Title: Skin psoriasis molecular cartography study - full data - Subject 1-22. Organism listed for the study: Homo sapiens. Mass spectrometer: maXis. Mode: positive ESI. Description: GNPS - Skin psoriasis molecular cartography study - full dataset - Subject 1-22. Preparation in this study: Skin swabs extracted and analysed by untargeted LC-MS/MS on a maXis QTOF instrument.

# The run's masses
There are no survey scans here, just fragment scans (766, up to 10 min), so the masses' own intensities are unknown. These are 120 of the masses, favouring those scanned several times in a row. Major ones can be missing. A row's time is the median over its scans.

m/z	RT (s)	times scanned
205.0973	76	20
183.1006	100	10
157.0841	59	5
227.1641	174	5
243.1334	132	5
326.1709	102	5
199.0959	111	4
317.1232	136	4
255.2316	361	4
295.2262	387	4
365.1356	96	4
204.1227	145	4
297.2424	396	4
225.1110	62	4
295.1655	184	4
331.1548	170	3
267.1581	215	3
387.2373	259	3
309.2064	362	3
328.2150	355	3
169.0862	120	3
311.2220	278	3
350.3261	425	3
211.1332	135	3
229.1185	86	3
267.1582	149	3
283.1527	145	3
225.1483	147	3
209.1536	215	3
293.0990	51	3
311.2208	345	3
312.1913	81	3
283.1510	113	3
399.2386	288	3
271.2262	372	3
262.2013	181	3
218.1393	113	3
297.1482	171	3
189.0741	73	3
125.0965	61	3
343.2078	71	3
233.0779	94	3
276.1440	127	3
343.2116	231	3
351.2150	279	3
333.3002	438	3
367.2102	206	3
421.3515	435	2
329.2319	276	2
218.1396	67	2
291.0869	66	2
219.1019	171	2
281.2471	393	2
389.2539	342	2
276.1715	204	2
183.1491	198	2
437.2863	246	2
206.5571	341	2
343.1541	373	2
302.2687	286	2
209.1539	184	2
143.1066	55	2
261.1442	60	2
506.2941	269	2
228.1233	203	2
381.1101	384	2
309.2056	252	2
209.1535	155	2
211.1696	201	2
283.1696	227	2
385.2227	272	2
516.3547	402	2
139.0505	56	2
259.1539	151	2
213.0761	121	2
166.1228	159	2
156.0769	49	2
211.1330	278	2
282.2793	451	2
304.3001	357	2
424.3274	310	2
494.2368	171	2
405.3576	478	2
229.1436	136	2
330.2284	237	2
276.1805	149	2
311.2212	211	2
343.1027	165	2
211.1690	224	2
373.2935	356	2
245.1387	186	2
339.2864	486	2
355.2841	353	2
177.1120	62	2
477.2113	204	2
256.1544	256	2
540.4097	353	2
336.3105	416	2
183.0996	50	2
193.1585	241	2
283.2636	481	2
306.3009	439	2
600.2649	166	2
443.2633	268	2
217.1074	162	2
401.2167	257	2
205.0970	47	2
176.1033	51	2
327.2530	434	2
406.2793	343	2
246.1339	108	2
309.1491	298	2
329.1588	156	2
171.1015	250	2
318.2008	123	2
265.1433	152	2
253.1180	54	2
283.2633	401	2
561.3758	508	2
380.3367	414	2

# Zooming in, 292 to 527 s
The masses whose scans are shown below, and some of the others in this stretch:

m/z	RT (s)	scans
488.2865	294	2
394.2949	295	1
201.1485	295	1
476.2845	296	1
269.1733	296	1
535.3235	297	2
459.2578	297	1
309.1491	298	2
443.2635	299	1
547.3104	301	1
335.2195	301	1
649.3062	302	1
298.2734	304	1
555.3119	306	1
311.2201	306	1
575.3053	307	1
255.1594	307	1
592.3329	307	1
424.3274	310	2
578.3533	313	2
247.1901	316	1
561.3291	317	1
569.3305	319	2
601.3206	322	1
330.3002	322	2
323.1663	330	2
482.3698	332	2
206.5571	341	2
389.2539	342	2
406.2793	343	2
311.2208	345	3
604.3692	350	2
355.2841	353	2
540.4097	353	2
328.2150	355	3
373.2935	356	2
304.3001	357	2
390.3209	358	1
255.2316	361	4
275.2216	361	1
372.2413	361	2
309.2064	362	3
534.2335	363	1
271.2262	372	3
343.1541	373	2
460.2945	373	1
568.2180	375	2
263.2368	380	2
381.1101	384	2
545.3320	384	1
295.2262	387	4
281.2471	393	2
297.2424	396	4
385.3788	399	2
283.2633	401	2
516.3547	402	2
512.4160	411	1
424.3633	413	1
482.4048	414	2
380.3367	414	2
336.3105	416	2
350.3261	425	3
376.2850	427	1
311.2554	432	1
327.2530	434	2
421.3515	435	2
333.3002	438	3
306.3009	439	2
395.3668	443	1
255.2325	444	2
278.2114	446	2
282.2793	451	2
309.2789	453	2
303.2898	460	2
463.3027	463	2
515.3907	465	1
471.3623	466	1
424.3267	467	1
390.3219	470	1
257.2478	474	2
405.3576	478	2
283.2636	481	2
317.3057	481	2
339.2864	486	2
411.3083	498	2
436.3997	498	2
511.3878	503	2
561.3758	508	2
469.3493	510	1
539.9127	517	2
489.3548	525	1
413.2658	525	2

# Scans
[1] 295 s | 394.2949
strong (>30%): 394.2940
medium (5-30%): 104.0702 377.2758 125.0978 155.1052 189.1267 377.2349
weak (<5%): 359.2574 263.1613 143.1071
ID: Ion formula probably C23H40NO4+.

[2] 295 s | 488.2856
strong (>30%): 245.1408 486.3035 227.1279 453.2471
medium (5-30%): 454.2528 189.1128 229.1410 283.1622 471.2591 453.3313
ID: Losses from the precursor: NH3 to 471.2591. No formula scored well. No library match.

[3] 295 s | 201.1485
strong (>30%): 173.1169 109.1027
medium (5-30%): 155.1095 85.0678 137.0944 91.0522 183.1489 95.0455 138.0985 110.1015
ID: Ion formula probably C11H21O3+.

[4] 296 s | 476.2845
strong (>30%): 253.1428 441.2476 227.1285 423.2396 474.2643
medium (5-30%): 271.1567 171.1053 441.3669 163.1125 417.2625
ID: Losses from the precursor: H2O + NH3 to 441.2476. Low-mass fragments fit 163.1125 C11H15O+. No formula scored well. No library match.

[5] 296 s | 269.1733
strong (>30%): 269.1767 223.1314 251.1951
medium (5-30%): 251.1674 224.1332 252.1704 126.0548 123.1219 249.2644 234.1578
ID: Losses from the precursor: C2H6O to 223.1314. No formula scored well. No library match.

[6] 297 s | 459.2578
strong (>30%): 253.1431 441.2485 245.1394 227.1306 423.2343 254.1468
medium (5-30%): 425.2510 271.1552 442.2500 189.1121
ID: Losses from the precursor: H2O to 441.2485. Candidate ion formulas, none certain: C22H36N4NaO5+ 0.09. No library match.

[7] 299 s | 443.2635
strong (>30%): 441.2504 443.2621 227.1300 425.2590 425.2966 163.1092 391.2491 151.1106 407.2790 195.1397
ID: Ion formula probably C23H39O8+.

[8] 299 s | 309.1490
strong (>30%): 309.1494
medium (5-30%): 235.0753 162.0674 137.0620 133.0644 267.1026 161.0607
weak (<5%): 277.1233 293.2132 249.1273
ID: Ion C20H21O3+, likely [M+H]+ of C20H20O3; structure open.
Annotated peaks: 309.1494: C20H21O3+ (precursor); 277.1233: C19H17O2+ (CH4O lost); 267.1026: C17H15O3+ (C3H6 lost); 249.1273: C18H17O+ (C2H4O2 lost); 235.0753: C16H11O2+ (C4H10O lost); 162.0674: C10H10O2+•; 161.0607: C10H9O2+; 133.0644: C9H9O+

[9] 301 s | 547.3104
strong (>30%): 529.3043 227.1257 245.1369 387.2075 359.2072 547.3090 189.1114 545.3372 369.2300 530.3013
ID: No formula scored well. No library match.

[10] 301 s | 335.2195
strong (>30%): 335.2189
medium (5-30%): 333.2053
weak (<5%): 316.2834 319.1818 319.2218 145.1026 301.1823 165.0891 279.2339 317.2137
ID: Ion formula probably C18H32NaO4+.

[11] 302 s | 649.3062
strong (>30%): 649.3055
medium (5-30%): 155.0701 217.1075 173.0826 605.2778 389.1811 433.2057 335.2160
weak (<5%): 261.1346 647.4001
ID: Ion formula probably C30H49O15+.
Structure candidates for C30H48O15 [M+H]+, most likely first: O=C1CCCCC(=O)OCCOCCOC(=O)CCCCC(=O)OCCOCCOC(=O)CCCCC(=O)OCCOCCO1 (in silico) 22%; something else 78%
Annotated peaks: 649.3055: C30H49O15+ (precursor); 433.2057: C20H33O10+; 389.1811: C18H29O9+; 261.1346: C12H21O6+; 217.1075: C10H17O5+; 155.0701: C8H11O3+

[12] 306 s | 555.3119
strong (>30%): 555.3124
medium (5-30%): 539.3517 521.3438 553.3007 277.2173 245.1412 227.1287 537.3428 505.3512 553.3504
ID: Ion formula probably C27H48NaO10+. Another ion of the same compound would help confirm this.

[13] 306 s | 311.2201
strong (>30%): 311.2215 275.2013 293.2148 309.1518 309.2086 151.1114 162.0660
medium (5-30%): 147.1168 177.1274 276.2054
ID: Ion formula probably C18H31O4+. A better scan would help confirm this.

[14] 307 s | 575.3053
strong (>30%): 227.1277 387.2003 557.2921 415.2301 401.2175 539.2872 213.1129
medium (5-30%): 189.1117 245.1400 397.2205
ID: Ion formula probably C28H47O12+.
Annotated peaks: 539.2872: C28H43O10+ (2 H2O lost); 401.2175: C20H33O8+; 387.2003: C19H31O8+; 227.1277: C12H19O4+; 213.1129: C11H17O4+; 189.1117: C9H17O4+

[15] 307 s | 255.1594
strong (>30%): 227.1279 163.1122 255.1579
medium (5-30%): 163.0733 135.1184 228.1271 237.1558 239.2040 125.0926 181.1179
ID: Ion formula probably C14H23O4+.
Structure candidates for C14H22O4 [M+H]+, most likely first: CCOC(=O)CC1(C)CCC2C1C(=O)OC2(C)C 14%; CCOC(=O)CCC12CCC(C(=O)O)(CC1)CC2 9%; CCCC12CCC(O1)C(C)(C(=O)OCC)C(=O)C2 5%; ethyl 2-hydroxy-4-oxo-6-pentylcyclohex-2-ene-1-carboxylate, CCCCCC1CC(=O)C=C(O)C1C(=O)OCC 5%; something else 67%
Annotated peaks: 255.1579: C14H23O4+ (precursor); 227.1279: C12H19O4+ (C2H4 lost); 163.1122: C11H15O+ (C3H8O3 lost)

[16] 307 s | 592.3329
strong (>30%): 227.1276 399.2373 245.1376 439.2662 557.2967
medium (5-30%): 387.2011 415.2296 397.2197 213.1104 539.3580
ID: Ion formula probably C28H50NO12+.
Annotated peaks: 557.2967: C28H45O11+ (H2O + NH3 lost); 399.2373: C21H35O7+; 387.2011: C19H31O8+; 245.1376: C12H21O5+; 227.1276: C12H19O4+

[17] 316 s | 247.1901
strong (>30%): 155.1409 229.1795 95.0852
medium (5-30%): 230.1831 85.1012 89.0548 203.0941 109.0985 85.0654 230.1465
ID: Ion formula C13H27O4+; adduct and structure open.

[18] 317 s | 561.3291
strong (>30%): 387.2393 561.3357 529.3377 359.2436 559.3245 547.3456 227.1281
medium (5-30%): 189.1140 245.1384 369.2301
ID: No formula scored well. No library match.

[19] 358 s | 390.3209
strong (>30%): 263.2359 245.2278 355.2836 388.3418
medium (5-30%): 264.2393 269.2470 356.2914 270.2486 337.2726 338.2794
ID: Ion formula probably C21H44NO5+.

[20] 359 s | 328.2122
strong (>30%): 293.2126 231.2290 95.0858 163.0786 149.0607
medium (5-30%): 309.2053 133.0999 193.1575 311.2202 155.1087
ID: Ion formula probably C17H30NO5+. Much of the strong signal is not assigned to this ion.

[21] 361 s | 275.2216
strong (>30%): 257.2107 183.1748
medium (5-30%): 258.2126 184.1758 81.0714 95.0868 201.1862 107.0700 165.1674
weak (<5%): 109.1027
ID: Tentatively the lipid MG 12:0 (C15H30O4, [M+H]+). A better scan would help confirm this.
Annotated peaks: 257.2107: C15H29O3+ (H2O lost); 201.1862: C12H25O2+ (C3H6O2 lost); 183.1748: C12H23O+ (C3H8O3 lost); 107.0700: C4H11O3+

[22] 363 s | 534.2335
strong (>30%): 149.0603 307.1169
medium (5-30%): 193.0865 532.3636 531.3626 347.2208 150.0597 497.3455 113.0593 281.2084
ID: Ion C27H36NO10+, likely [M+NH4]+ of C27H32O10; structure open. Likely class: Benzene and substituted derivatives.
Structure candidates for C27H32O10 [M+NH4]+, most likely first: O=C(CCCC(=O)OCCOCCOC(=O)c1ccccc1)OCCOCCOC(=O)c1ccccc1 (in silico) 20%; something else 80%
Annotated peaks: 347.2208: C21H31O4+; 307.1169: C16H19O6+; 193.0865: C11H13O3+; 149.0603: C9H9O2+; 113.0593: C6H9O2+

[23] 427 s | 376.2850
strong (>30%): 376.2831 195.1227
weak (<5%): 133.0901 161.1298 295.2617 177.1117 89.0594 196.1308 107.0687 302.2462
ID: Low-mass fragments fit 89.0594 C4H9O2+. No formula scored well. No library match.

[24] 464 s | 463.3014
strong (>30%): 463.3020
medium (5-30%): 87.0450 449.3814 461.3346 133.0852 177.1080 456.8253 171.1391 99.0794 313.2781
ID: No formula scored well. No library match.

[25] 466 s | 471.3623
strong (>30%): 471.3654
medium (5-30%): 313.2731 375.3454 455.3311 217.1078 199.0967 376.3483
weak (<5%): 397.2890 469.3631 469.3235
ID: No formula scored well. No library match.

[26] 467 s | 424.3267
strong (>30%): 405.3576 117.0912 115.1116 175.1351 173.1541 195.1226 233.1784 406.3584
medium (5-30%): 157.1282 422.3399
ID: Low-mass fragments fit 173.1541 C10H21O2+, 117.0912 C6H13O2+. No formula scored well. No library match.

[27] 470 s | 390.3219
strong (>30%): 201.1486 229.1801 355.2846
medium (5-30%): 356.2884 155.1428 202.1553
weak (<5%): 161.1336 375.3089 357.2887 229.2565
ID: Ion formula probably C21H44NO5+. A better scan would help confirm this.
Annotated peaks: 355.2846: C21H39O4+ (H2O + NH3 lost); 229.1801: C13H25O3+; 201.1486: C11H21O3+; 161.1336: C12H17+; 155.1428: C10H19O+

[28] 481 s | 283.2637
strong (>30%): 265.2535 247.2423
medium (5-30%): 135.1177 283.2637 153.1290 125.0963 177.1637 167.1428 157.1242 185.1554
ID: Probably FA 18:1, C18H34O2, as [M+H]+. A better scan would help confirm this.
Annotated peaks: 283.2637: C18H35O2+ (precursor); 265.2535: C18H33O+ (H2O lost); 247.2423: C18H31+ (2 H2O lost); 167.1428: C11H19O+; 135.1177: C10H15+; 125.0963: C8H13O+

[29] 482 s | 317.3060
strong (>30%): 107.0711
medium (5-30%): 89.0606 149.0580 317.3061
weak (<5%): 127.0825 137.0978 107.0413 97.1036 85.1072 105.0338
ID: Ion formula probably C19H41O3+. A better scan would help confirm this.
Structure candidates for C19H40O3 [M+H]+, most likely first: 2-methoxy-3-pentadecoxypropan-1-ol, CCCCCCCCCCCCCCCOCC(CO)OC 11%; 2-(2-pentadecoxyethoxy)ethanol, CCCCCCCCCCCCCCCOCCOCCO 5%; something else 84%
Annotated peaks: 317.3061: C19H41O3+ (precursor); 107.0711: C4H11O3+

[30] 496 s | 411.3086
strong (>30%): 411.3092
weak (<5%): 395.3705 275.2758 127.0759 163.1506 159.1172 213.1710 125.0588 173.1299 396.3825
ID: Low-mass fragments fit 159.1172 C12H15+, 127.0759 C7H11O2+. No formula scored well. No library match.

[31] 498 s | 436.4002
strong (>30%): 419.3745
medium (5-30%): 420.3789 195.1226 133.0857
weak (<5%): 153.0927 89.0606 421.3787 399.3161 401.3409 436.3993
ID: Ion formula probably C24H54NO5+. A better scan would help confirm this.
Structure candidates for C24H50O5 [M+NH4]+, most likely first: 2-[2-[2-(2-hexadecoxyethoxy)ethoxy]ethoxy]ethanol, CCCCCCCCCCCCCCCCOCCOCCOCCOCCO 28%; 1-[2-[2-[2-(2-octoxyethoxy)ethoxy]ethoxy]ethoxy]octane, CCCCCCCCOCCOCCOCCOCCOCCCCCCCC 4%; something else 68%
Annotated peaks: 436.3993: C24H54NO5+ (precursor); 419.3745: C24H51O5+ (NH3 lost); 195.1226: C8H19O5+

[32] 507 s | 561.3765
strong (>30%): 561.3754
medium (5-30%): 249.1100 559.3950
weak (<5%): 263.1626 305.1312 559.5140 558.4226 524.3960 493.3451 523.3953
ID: Ion formula probably C31H54NaO7+.

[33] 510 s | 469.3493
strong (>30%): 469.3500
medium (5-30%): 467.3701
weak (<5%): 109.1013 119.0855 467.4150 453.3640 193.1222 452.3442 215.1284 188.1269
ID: Low-mass fragments fit 119.0855 C9H11+, 109.1013 C8H13+. No formula scored well. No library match.

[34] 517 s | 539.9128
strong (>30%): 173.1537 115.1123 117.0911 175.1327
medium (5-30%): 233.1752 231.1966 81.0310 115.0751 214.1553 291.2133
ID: Low-mass fragments fit 117.0911 C6H13O2+, 115.1123 C7H15O+. No formula scored well. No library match.

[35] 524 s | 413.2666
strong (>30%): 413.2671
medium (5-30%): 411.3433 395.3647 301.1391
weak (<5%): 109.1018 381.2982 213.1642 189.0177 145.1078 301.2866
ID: Ion formula C24H38NaO4+; adduct and structure open. A better scan would help confirm this.

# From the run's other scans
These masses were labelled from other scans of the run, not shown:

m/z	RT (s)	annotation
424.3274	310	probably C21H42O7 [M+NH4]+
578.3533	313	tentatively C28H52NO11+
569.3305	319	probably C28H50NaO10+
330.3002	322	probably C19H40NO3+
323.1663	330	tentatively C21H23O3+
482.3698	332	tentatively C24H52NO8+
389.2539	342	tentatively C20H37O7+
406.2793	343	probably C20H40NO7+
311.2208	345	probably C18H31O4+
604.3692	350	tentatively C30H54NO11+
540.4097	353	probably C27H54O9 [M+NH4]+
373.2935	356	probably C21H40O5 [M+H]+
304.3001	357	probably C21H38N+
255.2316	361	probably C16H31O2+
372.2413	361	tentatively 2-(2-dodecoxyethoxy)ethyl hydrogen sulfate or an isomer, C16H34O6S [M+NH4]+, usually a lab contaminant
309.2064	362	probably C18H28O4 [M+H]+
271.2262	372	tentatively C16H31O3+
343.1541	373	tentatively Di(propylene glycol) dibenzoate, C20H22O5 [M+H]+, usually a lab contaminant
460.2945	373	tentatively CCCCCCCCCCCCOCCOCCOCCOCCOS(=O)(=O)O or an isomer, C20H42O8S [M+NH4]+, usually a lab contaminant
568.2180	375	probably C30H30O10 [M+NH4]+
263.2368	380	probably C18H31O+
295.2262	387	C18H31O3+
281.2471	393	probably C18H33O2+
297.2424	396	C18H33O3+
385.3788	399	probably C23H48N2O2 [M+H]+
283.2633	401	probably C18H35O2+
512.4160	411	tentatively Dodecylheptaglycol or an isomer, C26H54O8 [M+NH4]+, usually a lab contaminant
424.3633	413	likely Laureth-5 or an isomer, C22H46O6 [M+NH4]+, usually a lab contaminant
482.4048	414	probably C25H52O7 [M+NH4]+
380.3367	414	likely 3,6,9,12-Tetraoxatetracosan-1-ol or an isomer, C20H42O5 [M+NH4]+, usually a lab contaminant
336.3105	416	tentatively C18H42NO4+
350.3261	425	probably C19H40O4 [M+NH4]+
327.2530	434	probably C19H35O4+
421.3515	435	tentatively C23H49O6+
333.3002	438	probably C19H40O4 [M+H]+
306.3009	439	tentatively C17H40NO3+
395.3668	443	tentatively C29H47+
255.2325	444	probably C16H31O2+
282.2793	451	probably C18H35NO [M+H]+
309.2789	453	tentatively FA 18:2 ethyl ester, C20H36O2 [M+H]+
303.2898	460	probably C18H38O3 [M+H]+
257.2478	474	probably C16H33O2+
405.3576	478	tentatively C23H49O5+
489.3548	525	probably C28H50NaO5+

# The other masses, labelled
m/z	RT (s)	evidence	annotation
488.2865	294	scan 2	unassigned
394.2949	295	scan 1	tentatively C23H40NO4+
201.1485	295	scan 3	tentatively C11H21O3+
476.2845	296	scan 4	unassigned
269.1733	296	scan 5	unassigned
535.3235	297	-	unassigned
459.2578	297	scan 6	unassigned
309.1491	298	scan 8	probably C20H20O3 [M+H]+
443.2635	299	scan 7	tentatively C23H39O8+
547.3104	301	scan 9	unassigned
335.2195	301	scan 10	tentatively C18H32NaO4+
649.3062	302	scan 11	tentatively C30H49O15+
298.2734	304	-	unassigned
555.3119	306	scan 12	tentatively C27H48NaO10+
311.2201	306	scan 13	tentatively C18H31O4+
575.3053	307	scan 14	tentatively C28H47O12+
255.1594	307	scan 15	tentatively C14H23O4+
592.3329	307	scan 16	tentatively C28H50NO12+
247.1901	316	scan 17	probably C13H27O4+
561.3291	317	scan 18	unassigned
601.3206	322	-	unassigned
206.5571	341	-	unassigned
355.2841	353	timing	probably [M+H-H2O]+ of the molecule that gives 373.2935 (C21H40O5)
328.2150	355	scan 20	tentatively C17H30NO5+ (the spectrum may be mixed)
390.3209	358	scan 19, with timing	probably [M+NH4]+ of the molecule that gives 373.2935 (C21H40O5)
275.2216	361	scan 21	tentatively MG 12:0, C15H30O4 [M+H]+
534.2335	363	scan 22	probably C27H32O10 [M+NH4]+
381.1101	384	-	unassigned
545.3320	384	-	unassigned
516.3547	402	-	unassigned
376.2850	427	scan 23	unassigned
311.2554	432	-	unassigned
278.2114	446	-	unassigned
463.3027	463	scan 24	unassigned
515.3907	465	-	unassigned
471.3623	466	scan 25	unassigned
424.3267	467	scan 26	unassigned
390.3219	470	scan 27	tentatively C21H44NO5+
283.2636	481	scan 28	likely FA 18:1, C18H34O2 [M+H]+
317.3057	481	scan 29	tentatively C19H41O3+
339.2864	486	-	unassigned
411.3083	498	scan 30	unassigned
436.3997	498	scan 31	tentatively C24H54NO5+
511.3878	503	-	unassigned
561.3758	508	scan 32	tentatively C31H54NaO7+
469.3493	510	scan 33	unassigned
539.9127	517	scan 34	unassigned
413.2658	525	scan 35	probably C24H38NaO4+

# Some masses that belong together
- At 356 s, 3 masses probably come from one molecule, C21H40O5: 373.2935 [M+H]+, 390.3209 [M+NH4]+ and 355.2841 [M+H-H2O]+.